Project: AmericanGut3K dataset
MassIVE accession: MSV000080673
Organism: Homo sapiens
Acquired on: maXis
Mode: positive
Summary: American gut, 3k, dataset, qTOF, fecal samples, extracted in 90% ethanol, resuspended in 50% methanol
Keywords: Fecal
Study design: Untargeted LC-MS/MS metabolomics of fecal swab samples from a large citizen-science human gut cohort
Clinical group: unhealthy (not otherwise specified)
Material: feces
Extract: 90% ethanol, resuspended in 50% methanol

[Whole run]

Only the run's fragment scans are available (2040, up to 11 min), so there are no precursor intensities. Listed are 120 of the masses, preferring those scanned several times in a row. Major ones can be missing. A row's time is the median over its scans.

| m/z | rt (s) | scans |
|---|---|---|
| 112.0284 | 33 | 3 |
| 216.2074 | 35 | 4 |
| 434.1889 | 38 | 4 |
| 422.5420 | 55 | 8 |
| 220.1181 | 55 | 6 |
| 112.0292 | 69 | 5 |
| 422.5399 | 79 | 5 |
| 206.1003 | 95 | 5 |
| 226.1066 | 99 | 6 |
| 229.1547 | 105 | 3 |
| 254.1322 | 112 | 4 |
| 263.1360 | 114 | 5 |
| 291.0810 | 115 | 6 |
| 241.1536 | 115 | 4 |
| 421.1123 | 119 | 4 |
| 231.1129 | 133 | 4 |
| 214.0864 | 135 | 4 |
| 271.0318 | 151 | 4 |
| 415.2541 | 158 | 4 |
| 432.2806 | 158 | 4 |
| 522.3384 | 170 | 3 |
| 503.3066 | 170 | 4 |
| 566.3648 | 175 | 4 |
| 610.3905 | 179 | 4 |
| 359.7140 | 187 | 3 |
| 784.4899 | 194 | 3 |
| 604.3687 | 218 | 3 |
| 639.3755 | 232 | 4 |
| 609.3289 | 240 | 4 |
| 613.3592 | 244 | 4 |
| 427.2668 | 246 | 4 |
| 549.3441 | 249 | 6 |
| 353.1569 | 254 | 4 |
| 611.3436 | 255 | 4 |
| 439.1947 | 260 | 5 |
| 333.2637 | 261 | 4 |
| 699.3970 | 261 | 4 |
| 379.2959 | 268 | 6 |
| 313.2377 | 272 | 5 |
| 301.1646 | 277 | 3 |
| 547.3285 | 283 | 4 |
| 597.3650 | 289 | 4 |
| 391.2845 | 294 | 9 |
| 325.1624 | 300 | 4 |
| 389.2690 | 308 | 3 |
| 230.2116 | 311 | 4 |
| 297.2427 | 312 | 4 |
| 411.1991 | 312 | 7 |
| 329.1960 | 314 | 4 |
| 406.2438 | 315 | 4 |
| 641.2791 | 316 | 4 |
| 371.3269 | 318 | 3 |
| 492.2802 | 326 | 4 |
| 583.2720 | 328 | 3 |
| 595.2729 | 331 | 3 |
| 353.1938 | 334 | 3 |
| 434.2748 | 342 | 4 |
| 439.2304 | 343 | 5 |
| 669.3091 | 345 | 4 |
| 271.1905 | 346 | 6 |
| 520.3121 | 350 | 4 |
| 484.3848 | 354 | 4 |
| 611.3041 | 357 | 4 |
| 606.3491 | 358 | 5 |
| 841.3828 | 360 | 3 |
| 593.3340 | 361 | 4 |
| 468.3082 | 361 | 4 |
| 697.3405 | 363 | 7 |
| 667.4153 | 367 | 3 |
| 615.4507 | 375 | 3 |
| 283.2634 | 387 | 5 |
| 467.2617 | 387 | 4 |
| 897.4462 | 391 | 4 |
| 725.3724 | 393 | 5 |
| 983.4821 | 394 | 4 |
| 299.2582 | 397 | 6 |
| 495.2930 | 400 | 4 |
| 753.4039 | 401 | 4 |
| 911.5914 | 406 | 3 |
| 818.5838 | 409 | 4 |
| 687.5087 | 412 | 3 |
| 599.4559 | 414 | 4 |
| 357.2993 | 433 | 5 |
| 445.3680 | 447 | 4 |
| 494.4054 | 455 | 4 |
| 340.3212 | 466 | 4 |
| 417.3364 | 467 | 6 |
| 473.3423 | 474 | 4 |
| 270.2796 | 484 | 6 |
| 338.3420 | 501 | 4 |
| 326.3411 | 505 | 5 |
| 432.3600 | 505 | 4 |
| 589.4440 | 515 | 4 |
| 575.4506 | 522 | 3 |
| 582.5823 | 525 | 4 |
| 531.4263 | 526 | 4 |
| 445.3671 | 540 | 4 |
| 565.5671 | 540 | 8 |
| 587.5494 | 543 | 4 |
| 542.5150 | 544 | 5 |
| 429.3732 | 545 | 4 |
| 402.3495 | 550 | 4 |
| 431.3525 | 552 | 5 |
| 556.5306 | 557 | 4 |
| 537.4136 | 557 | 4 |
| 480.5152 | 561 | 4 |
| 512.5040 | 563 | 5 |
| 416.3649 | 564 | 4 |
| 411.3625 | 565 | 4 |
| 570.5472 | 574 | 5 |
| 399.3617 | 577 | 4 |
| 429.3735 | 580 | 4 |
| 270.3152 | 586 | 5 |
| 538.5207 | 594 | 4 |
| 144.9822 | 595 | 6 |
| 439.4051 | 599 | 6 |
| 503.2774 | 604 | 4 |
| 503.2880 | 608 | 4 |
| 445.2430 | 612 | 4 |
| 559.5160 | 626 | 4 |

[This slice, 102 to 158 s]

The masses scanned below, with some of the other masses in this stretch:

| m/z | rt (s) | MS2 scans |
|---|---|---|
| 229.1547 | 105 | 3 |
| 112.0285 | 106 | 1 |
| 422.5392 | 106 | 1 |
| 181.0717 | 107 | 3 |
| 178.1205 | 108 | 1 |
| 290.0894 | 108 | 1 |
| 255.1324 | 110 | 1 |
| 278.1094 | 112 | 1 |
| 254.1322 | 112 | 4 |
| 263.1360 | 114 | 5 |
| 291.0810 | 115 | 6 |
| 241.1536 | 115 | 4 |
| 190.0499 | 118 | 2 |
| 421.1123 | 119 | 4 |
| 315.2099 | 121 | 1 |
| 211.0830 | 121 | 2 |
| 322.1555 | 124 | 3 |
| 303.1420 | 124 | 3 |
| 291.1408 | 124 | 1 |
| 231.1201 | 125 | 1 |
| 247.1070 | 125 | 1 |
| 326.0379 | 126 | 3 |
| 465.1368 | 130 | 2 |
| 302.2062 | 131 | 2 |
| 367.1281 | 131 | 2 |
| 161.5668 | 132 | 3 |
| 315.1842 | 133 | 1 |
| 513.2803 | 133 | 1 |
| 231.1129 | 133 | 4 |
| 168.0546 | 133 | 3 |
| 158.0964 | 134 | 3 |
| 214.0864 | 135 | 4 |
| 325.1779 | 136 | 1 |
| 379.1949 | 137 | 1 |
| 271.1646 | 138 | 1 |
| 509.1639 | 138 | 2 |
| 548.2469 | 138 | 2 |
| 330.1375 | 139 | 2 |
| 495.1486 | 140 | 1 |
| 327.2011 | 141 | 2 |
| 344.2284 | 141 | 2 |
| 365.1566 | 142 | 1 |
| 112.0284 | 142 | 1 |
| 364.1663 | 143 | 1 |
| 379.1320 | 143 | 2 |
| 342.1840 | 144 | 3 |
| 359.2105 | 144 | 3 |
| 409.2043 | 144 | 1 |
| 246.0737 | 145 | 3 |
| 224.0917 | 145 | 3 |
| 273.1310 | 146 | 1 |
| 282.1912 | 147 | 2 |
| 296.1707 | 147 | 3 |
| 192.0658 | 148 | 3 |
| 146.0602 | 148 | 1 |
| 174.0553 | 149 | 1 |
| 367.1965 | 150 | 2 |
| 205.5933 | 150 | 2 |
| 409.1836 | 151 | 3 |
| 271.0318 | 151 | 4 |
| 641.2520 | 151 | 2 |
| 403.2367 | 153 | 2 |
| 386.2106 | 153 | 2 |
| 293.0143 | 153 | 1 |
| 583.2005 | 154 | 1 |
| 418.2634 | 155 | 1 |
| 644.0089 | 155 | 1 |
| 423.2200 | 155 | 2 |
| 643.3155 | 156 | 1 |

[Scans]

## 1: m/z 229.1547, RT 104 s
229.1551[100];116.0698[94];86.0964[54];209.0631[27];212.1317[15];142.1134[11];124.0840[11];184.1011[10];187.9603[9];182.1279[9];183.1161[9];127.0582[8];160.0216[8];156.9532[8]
Tentative composition C11H21N2O3+.
Peak assignments:
- 86.0964 = C5H12N+
- 116.0698 = C5H10NO2+
- 229.1551 = C11H21N2O3+ precursor

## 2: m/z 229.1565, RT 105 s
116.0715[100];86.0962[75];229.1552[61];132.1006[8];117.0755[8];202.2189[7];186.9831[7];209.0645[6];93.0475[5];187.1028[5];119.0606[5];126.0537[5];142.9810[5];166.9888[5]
Formula: undetermined. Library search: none.

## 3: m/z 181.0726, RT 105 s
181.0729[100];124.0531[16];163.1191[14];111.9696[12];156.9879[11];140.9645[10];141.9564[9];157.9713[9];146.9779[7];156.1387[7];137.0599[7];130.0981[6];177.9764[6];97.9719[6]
Tentative composition C7H9N4O2+. A better scan would help confirm this.

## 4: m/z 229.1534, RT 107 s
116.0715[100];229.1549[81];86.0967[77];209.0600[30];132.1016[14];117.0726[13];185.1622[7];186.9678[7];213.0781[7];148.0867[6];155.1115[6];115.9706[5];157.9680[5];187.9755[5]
Low-mass fragments fit 132.1016 C6H14NO2+, 86.0967 C5H12N+. Commonly read as 86.0967 (leucine or isoleucine immonium), though other structures fit. Formula: undetermined. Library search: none.

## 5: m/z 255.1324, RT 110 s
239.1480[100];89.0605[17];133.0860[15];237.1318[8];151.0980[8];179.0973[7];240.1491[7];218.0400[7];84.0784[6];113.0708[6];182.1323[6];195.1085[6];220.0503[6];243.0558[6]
Low-mass fragments fit 151.0980 C7H11N4+, 133.0860 C6H13O3+, 113.0708 C5H9N2O+. Commonly read as 133.0860 (polyethylene glycol unit), though other structures fit. Formula: undetermined. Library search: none.

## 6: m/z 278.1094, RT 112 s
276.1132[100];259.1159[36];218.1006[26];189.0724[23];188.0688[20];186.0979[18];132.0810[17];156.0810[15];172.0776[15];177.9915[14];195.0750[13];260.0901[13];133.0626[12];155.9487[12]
Formula: undetermined. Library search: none.

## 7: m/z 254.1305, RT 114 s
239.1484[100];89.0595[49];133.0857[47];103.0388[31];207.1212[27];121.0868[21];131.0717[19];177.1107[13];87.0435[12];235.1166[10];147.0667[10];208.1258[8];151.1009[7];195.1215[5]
Formula: undetermined. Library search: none.

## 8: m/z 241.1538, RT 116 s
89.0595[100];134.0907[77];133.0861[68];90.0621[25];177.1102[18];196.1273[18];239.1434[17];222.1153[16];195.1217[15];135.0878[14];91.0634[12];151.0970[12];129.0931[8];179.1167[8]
Tentative composition C12H21N2O3+. A better scan would help confirm this.

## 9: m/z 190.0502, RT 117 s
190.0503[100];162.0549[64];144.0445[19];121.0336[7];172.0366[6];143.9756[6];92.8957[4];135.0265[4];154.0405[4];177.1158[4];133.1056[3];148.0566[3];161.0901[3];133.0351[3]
Tentatively Kynurenic acid, O=C(O)c1cc(=O)c2ccccc2[nH]1 (C10H7NO3, [M+H]+). A better scan would help confirm this.
Candidates for C10H7NO3 [M+H]+, with the chance of each:
- Kynurenic acid, O=C(O)c1cc(=O)c2ccccc2[nH]1 (0.52)
- 8-hydroxy-2-quinolinecarboxylic acid, O=C(O)c1ccc2cccc(O)c2n1 (0.09)
- none of these (0.39)
Peak assignments:
- 144.0445 = C9H6NO+ (loss of CH2O2)
- 162.0549 = C9H8NO2+ (loss of CO)
- 190.0503 = C10H8NO3+ precursor

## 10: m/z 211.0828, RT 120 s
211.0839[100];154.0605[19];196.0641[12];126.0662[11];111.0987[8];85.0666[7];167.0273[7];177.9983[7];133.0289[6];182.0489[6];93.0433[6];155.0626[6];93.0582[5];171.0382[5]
[M+H]+ of C8H10N4O3; a weak lead is 1,3,7-trimethyluric acid, Cn1c(=O)c2c(nc(O)n2C)n(C)c1=O or something close to it.

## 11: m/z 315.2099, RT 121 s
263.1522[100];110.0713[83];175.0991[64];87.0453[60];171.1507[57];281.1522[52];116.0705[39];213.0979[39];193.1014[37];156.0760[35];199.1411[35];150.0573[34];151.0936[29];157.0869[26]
Low-mass fragments fit 116.0705 C5H10NO2+, 110.0713 C5H8N3+. Commonly read as 110.0713 (histidine immonium), though other structures fit. Formula: undetermined. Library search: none.

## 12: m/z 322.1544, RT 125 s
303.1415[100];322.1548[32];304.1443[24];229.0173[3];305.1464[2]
Tentative composition C19H20N3O2+. A better scan would help confirm this.

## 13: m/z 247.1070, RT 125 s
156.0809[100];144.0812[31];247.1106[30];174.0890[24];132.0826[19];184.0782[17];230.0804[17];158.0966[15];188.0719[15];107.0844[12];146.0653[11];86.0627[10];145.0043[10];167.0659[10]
C13H15N2O3+; most likely C13H14N2O3 as [M+H]+. No structure assigned. A better scan would help confirm this.
Peak assignments:
- 144.0812 = C10H10N+
- 156.0809 = C11H10N+ (loss of C2H5NO3)
- 158.0966 = C11H12N+ (loss of C2H3NO3)
- 230.0804 = C13H12NO3+ (loss of NH3)
- 247.1106 = C13H15N2O3+ precursor

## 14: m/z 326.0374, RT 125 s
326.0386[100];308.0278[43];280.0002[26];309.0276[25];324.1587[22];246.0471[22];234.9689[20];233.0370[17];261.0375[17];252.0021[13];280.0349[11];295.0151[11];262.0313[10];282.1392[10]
Likely Urothion, CSc1c(C(O)CO)sc2nc3nc(N)[nH]c(=O)c3nc12 (C11H11N5O3S2, [M+H]+).

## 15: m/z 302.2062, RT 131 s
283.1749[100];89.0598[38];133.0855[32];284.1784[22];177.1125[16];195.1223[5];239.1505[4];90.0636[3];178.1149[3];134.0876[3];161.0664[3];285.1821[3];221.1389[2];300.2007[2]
Likely magnesium adduct ion: MgC16H31O2Na+.

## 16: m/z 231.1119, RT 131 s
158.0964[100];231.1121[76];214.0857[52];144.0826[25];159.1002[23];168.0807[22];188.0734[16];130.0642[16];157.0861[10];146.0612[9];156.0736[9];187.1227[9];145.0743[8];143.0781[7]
Tentatively Tetrahydroharman-3-carboxylic acid, CC1NC(C(=O)O)Cc2c1[nH]c1ccccc21 (C13H14N2O2, [M+H]+). A better scan would help confirm this.
Candidates for C13H14N2O2 [M+H]+, with the chance of each:
- Tetrahydroharman-3-carboxylic acid, CC1NC(C(=O)O)Cc2c1[nH]c1ccccc21 (0.68)
- none of these (0.32)
Peak assignments:
- 158.0964 = C11H12N+ (loss of C2H3NO2)
- 168.0807 = C12H10N+ (loss of CH5NO2)
- 187.1227 = C12H15N2+ (loss of CO2)
- 214.0857 = C13H12NO2+ (loss of NH3)
- 231.1121 = C13H15N2O2+ precursor

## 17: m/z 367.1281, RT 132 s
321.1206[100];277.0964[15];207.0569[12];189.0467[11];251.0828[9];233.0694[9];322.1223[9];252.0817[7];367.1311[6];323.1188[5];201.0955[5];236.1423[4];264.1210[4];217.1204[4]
Tentative composition C20H19N2O5+. A better scan would help confirm this.

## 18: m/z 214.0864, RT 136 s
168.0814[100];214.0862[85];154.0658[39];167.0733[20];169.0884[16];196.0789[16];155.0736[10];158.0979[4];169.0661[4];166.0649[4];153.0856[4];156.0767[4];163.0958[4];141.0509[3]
Elutes with scan 16, and the two masses fit one molecule, C13H14N2O2, as [M+H]+ there and [M+H-NH3]+ here. That would make the ion C13H12NO2+.
Candidates for C13H11NO2 [M+H]+, with the chance of each:
- 5-(1H-indol-3-yl)penta-2,4-dienoic acid, O=C(O)C=CC=Cc1c[nH]c2ccccc12 (0.07)
- 2-(3H-pyrrolo[1,2-a]indol-3-yl)acetic acid, O=C(O)CC1C=Cn2c1cc1ccccc12 (0.05)
- none of these (0.88)
Peak assignments:
- 154.0658 = C11H8N+ (loss of C2H4O2)
- 167.0733 = C12H9N+•
- 168.0814 = C12H10N+ (loss of CH2O2)
- 169.0884 = C12H11N+•
- 214.0862 = C13H12NO2+ precursor

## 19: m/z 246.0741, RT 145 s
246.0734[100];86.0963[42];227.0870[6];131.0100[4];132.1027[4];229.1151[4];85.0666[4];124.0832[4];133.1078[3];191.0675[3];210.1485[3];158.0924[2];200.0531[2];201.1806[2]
Tentative composition C11H13NNaO4+. Another ion of the same compound would help confirm this.

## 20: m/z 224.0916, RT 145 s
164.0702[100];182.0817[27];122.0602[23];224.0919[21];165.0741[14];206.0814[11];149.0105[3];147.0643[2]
C11H14NO4+; most likely C11H13NO4 as [M+H]+. No structure assigned.
Candidates for C11H13NO4 [M+H]+, with the chance of each:
- 3-(3-acetamido-4-hydroxyphenyl)propanoic acid, CC(=O)Nc1cc(CCC(=O)O)ccc1O (0.26)
- none of these (0.74)
Peak assignments:
- 122.0602 = C7H8NO+
- 164.0702 = C9H10NO2+ (loss of C2H4O2)
- 182.0817 = C9H12NO3+ (loss of C2H2O)
- 206.0814 = C11H12NO3+ (loss of H2O)
- 224.0919 = C11H14NO4+ precursor

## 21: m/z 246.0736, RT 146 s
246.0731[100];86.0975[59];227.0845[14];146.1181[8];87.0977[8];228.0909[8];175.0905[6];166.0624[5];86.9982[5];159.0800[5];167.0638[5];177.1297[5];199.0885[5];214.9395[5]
Appears at about the same time as scan 20, and together they fit one molecule, C11H13NO4, as [M+H]+ there and [M+Na]+ here. So this ion is probably C11H13NNaO4+.

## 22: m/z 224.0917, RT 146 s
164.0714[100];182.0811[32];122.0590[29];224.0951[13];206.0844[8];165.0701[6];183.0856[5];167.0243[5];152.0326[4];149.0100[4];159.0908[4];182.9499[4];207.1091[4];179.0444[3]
Tentative composition C11H14NO4+. A better scan would help confirm this.
Peak assignments:
- 164.0714 = C9H10NO2+ (loss of C2H4O2)
- 182.0811 = C9H12NO3+ (loss of C2H2O)

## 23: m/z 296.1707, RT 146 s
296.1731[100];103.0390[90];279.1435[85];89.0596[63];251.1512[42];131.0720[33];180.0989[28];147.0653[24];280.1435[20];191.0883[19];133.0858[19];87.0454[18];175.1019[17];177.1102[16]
Neutral losses: NH3 to 279.1435. Candidate ion formulas, none certain: C12H26NO7+, score 0.80. Under C12H26NO7+: assigned product ions: 279.1435 C12H23O7+, 147.0653 C6H11O4+, 133.0858 C6H13O3+, 103.0390 C4H7O3+, 89.0596 C4H9O2+. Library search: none.

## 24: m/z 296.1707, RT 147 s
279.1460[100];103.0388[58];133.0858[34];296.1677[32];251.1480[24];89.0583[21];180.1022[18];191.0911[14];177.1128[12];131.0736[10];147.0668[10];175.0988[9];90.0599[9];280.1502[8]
Ion formula C12H26NO7+; adduct and structure open.
Peak assignments:
- 103.0388 = C4H7O3+
- 133.0858 = C6H13O3+
- 177.1128 = C8H17O4+
- 180.1022 = C10H14NO2+
- 191.0911 = C8H15O5+
- 296.1677 = C12H26NO7+ precursor

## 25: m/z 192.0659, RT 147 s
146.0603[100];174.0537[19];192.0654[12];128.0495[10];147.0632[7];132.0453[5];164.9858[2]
Tentatively (2-oxo-2,3-dihydro-1H-indol-3-yl)acetic acid, O=C(O)CC1C(O)=Nc2ccccc21 (C10H9NO3, [M+H]+). A better scan would help confirm this.
Candidates for C10H9NO3 [M+H]+, with the chance of each:
- (2-oxo-2,3-dihydro-1H-indol-3-yl)acetic acid, O=C(O)CC1C(O)=Nc2ccccc21 (0.53)
- 5-hydroxyindole-3-acetic acid, O=C(O)Cc1c[nH]c2ccc(O)cc12 (0.04)
- none of these (0.43)
Peak assignments:
- 128.0495 = C9H6N+ (loss of CH2O2 + H2O)
- 132.0453 = C8H6NO+ (loss of C2H4O2)
- 146.0603 = C9H8NO+ (loss of CH2O2)
- 192.0654 = C10H10NO3+ precursor

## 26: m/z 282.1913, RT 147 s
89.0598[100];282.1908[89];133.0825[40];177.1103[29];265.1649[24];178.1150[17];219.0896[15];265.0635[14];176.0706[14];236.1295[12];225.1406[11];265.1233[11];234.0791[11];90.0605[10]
Tentative composition C12H28NO6+.

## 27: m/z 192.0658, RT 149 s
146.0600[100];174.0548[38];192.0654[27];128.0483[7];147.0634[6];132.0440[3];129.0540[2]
Likely (2-oxo-2,3-dihydro-1H-indol-3-yl)acetic acid, O=C(O)CC1C(O)=Nc2ccccc21 (C10H9NO3, [M+H]+).
Candidates for C10H9NO3 [M+H]+, with the chance of each:
- (2-oxo-2,3-dihydro-1H-indol-3-yl)acetic acid, O=C(O)CC1C(O)=Nc2ccccc21 (0.78)
- 4-hydroxy-1,2-dihydroquinoline-2-carboxylic acid, O=C(O)C1C=C(O)c2ccccc2N1 (0.03)
- none of these (0.19)
Peak assignments:
- 146.0600 = C9H8NO+ (loss of CH2O2)
- 174.0548 = C10H8NO2+ (loss of H2O)
- 192.0654 = C10H10NO3+ precursor

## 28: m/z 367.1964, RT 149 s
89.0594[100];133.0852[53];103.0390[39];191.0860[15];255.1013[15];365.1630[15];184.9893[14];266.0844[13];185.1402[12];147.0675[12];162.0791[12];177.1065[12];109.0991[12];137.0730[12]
Ion formula C16H31O9+; adduct and structure open.
Peak assignments:
- 89.0594 = C4H9O2+
- 103.0390 = C4H7O3+
- 133.0852 = C6H13O3+
- 191.0860 = C15H11+

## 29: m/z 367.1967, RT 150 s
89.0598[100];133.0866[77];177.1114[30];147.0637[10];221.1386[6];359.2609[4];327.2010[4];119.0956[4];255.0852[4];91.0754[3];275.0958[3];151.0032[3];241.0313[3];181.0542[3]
C16H31O9+; most likely C16H30O9 as [M+H]+. No structure assigned.
Candidates for C16H30O9 [M+H]+, with the chance of each:
- O=C1COCCOCCOCCOCCOCCOCCOCCO1 (in silico) (0.11)
- none of these (0.89)
Peak assignments:
- 89.0598 = C4H9O2+
- 133.0866 = C6H13O3+
- 177.1114 = C8H17O4+
- 221.1386 = C10H21O5+

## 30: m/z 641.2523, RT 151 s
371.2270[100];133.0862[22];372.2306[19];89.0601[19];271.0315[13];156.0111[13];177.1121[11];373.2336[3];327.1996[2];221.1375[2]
Low-mass fragments fit 133.0862 C6H13O3+, 89.0601 C4H9O2+. Commonly read as 133.0862 (polyethylene glycol unit), 89.0601 (polyethylene glycol unit), though other structures fit. Formula: undetermined. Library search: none.

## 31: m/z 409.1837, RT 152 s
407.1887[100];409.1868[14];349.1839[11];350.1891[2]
Tentative composition C16H34KO9+. Another ion of the same compound would help confirm this. Much of the strong signal is not assigned to this ion.

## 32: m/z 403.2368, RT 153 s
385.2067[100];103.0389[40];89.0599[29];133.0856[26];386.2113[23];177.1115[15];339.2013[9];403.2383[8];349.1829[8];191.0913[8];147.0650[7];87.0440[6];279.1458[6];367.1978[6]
Likely magnesium adduct ion: MgC14H36N4O6Na+.

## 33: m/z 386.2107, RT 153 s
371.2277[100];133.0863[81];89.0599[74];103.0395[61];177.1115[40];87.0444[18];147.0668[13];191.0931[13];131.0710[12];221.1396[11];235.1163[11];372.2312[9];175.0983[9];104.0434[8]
Likely magnesium adduct ion: MgC13H34N2O9+.

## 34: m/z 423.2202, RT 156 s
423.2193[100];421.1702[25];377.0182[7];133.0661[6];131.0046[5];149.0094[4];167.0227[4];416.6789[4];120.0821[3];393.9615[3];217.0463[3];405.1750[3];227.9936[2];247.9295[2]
Tentative composition C26H32ClN2O+. A better scan would help confirm this.

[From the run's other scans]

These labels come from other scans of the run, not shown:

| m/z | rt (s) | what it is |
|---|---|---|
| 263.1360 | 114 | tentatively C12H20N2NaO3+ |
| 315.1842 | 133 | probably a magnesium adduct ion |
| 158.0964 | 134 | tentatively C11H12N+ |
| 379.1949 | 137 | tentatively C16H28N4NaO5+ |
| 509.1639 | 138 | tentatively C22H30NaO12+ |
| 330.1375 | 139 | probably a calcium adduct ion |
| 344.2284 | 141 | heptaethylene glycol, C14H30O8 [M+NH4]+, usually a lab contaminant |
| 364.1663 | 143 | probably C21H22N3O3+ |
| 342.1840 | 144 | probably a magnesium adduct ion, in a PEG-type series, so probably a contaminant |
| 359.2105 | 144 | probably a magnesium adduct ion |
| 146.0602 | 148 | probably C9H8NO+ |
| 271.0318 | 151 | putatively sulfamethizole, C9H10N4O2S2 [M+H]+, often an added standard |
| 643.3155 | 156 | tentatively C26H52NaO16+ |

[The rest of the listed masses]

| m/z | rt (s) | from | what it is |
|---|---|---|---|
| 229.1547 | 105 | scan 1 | tentatively C11H21N2O3+ |
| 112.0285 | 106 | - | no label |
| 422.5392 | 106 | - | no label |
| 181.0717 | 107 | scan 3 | tentatively C7H9N4O2+ |
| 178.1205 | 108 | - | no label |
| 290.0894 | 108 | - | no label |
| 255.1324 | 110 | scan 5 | no label |
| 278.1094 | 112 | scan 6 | no label |
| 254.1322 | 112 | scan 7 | no label |
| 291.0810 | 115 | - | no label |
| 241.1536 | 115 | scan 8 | tentatively C12H21N2O3+ |
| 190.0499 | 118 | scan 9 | tentatively Kynurenic acid, C10H7NO3 [M+H]+ |
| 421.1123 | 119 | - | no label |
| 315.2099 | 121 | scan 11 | no label |
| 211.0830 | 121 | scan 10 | tentatively 1,3,7-trimethyluric acid or an isomer, C8H10N4O3 [M+H]+ |
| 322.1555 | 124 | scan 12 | tentatively C19H20N3O2+ |
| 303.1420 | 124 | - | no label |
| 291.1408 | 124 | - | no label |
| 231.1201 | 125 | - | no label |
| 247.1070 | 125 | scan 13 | probably C13H14N2O3 [M+H]+ |
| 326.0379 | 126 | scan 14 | likely Urothion, C11H11N5O3S2 [M+H]+ |
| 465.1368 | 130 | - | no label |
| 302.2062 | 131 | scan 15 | probably a magnesium adduct ion |
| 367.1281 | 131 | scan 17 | tentatively C20H19N2O5+ |
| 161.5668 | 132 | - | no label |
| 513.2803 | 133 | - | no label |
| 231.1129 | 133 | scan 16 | tentatively Tetrahydroharman-3-carboxylic acid, C13H14N2O2 [M+H]+ |
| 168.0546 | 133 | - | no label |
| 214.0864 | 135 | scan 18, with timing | probably [M+H-NH3]+ of the molecule that gives 231.1129 (tentatively Tetrahydroharman-3-carboxylic acid) |
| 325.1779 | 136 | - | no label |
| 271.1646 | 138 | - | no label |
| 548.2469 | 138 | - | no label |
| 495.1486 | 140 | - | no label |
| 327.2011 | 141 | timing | probably [M+H]+ of the molecule that gives 344.2284 (heptaethylene glycol), usually a lab contaminant |
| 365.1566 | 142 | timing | probably [M+K]+ of the molecule that gives 344.2284 (heptaethylene glycol), usually a lab contaminant |
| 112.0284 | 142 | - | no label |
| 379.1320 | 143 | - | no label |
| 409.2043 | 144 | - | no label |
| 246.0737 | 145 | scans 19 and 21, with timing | probably [M+Na]+ of the molecule that gives 224.0917 (C11H13NO4) |
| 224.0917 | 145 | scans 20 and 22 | probably C11H13NO4 [M+H]+ |
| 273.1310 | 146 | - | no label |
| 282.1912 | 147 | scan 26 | tentatively C12H28NO6+ |
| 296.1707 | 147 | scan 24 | C12H26NO7+ |
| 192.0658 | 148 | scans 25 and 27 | likely (2-oxo-2,3-dihydro-1H-indol-3-yl)acetic acid, C10H9NO3 [M+H]+ |
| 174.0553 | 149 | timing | probably [M+H-H2O]+ of the molecule that gives 192.0658 (likely (2-oxo-2,3-dihydro-1H-indol-3-yl)acetic acid) |
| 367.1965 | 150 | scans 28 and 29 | probably C16H30O9 [M+H]+ |
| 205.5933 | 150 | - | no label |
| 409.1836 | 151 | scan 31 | tentatively C16H34KO9+ (the spectrum may be mixed) |
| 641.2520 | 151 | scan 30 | no label |
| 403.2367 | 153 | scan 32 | probably a magnesium adduct ion |
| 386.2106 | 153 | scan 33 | probably a magnesium adduct ion, in a PEG-type series, so probably a contaminant |
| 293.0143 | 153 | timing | probably [M+Na]+ of the molecule that gives 271.0318 (putatively sulfamethizole), often an added standard |
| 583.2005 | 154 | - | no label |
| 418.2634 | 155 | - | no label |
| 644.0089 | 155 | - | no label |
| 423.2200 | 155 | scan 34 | tentatively C26H32ClN2O+ |

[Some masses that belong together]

- At 133 s, 2 masses probably come from one molecule, tentatively Tetrahydroharman-3-carboxylic acid (C13H14N2O2): 231.1129 [M+H]+ and 214.0864 [M+H-NH3]+.
- At 141 s, 3 masses probably come from one molecule, heptaethylene glycol (C14H30O8), usually a lab contaminant: 344.2284 [M+NH4]+, 327.2011 [M+H]+ and 365.1566 [M+K]+.
- At 145 s, 2 masses probably come from one molecule, C11H13NO4: 224.0917 [M+H]+ and 246.0737 [M+Na]+.
- At 148 s, 2 masses probably come from one molecule, likely (2-oxo-2,3-dihydro-1H-indol-3-yl)acetic acid (C10H9NO3): 192.0658 [M+H]+ and 174.0553 [M+H-H2O]+.
- At 151 s, 2 masses probably come from one molecule, putatively sulfamethizole (C9H10N4O2S2), often an added standard: 271.0318 [M+H]+ and 293.0143 [M+Na]+.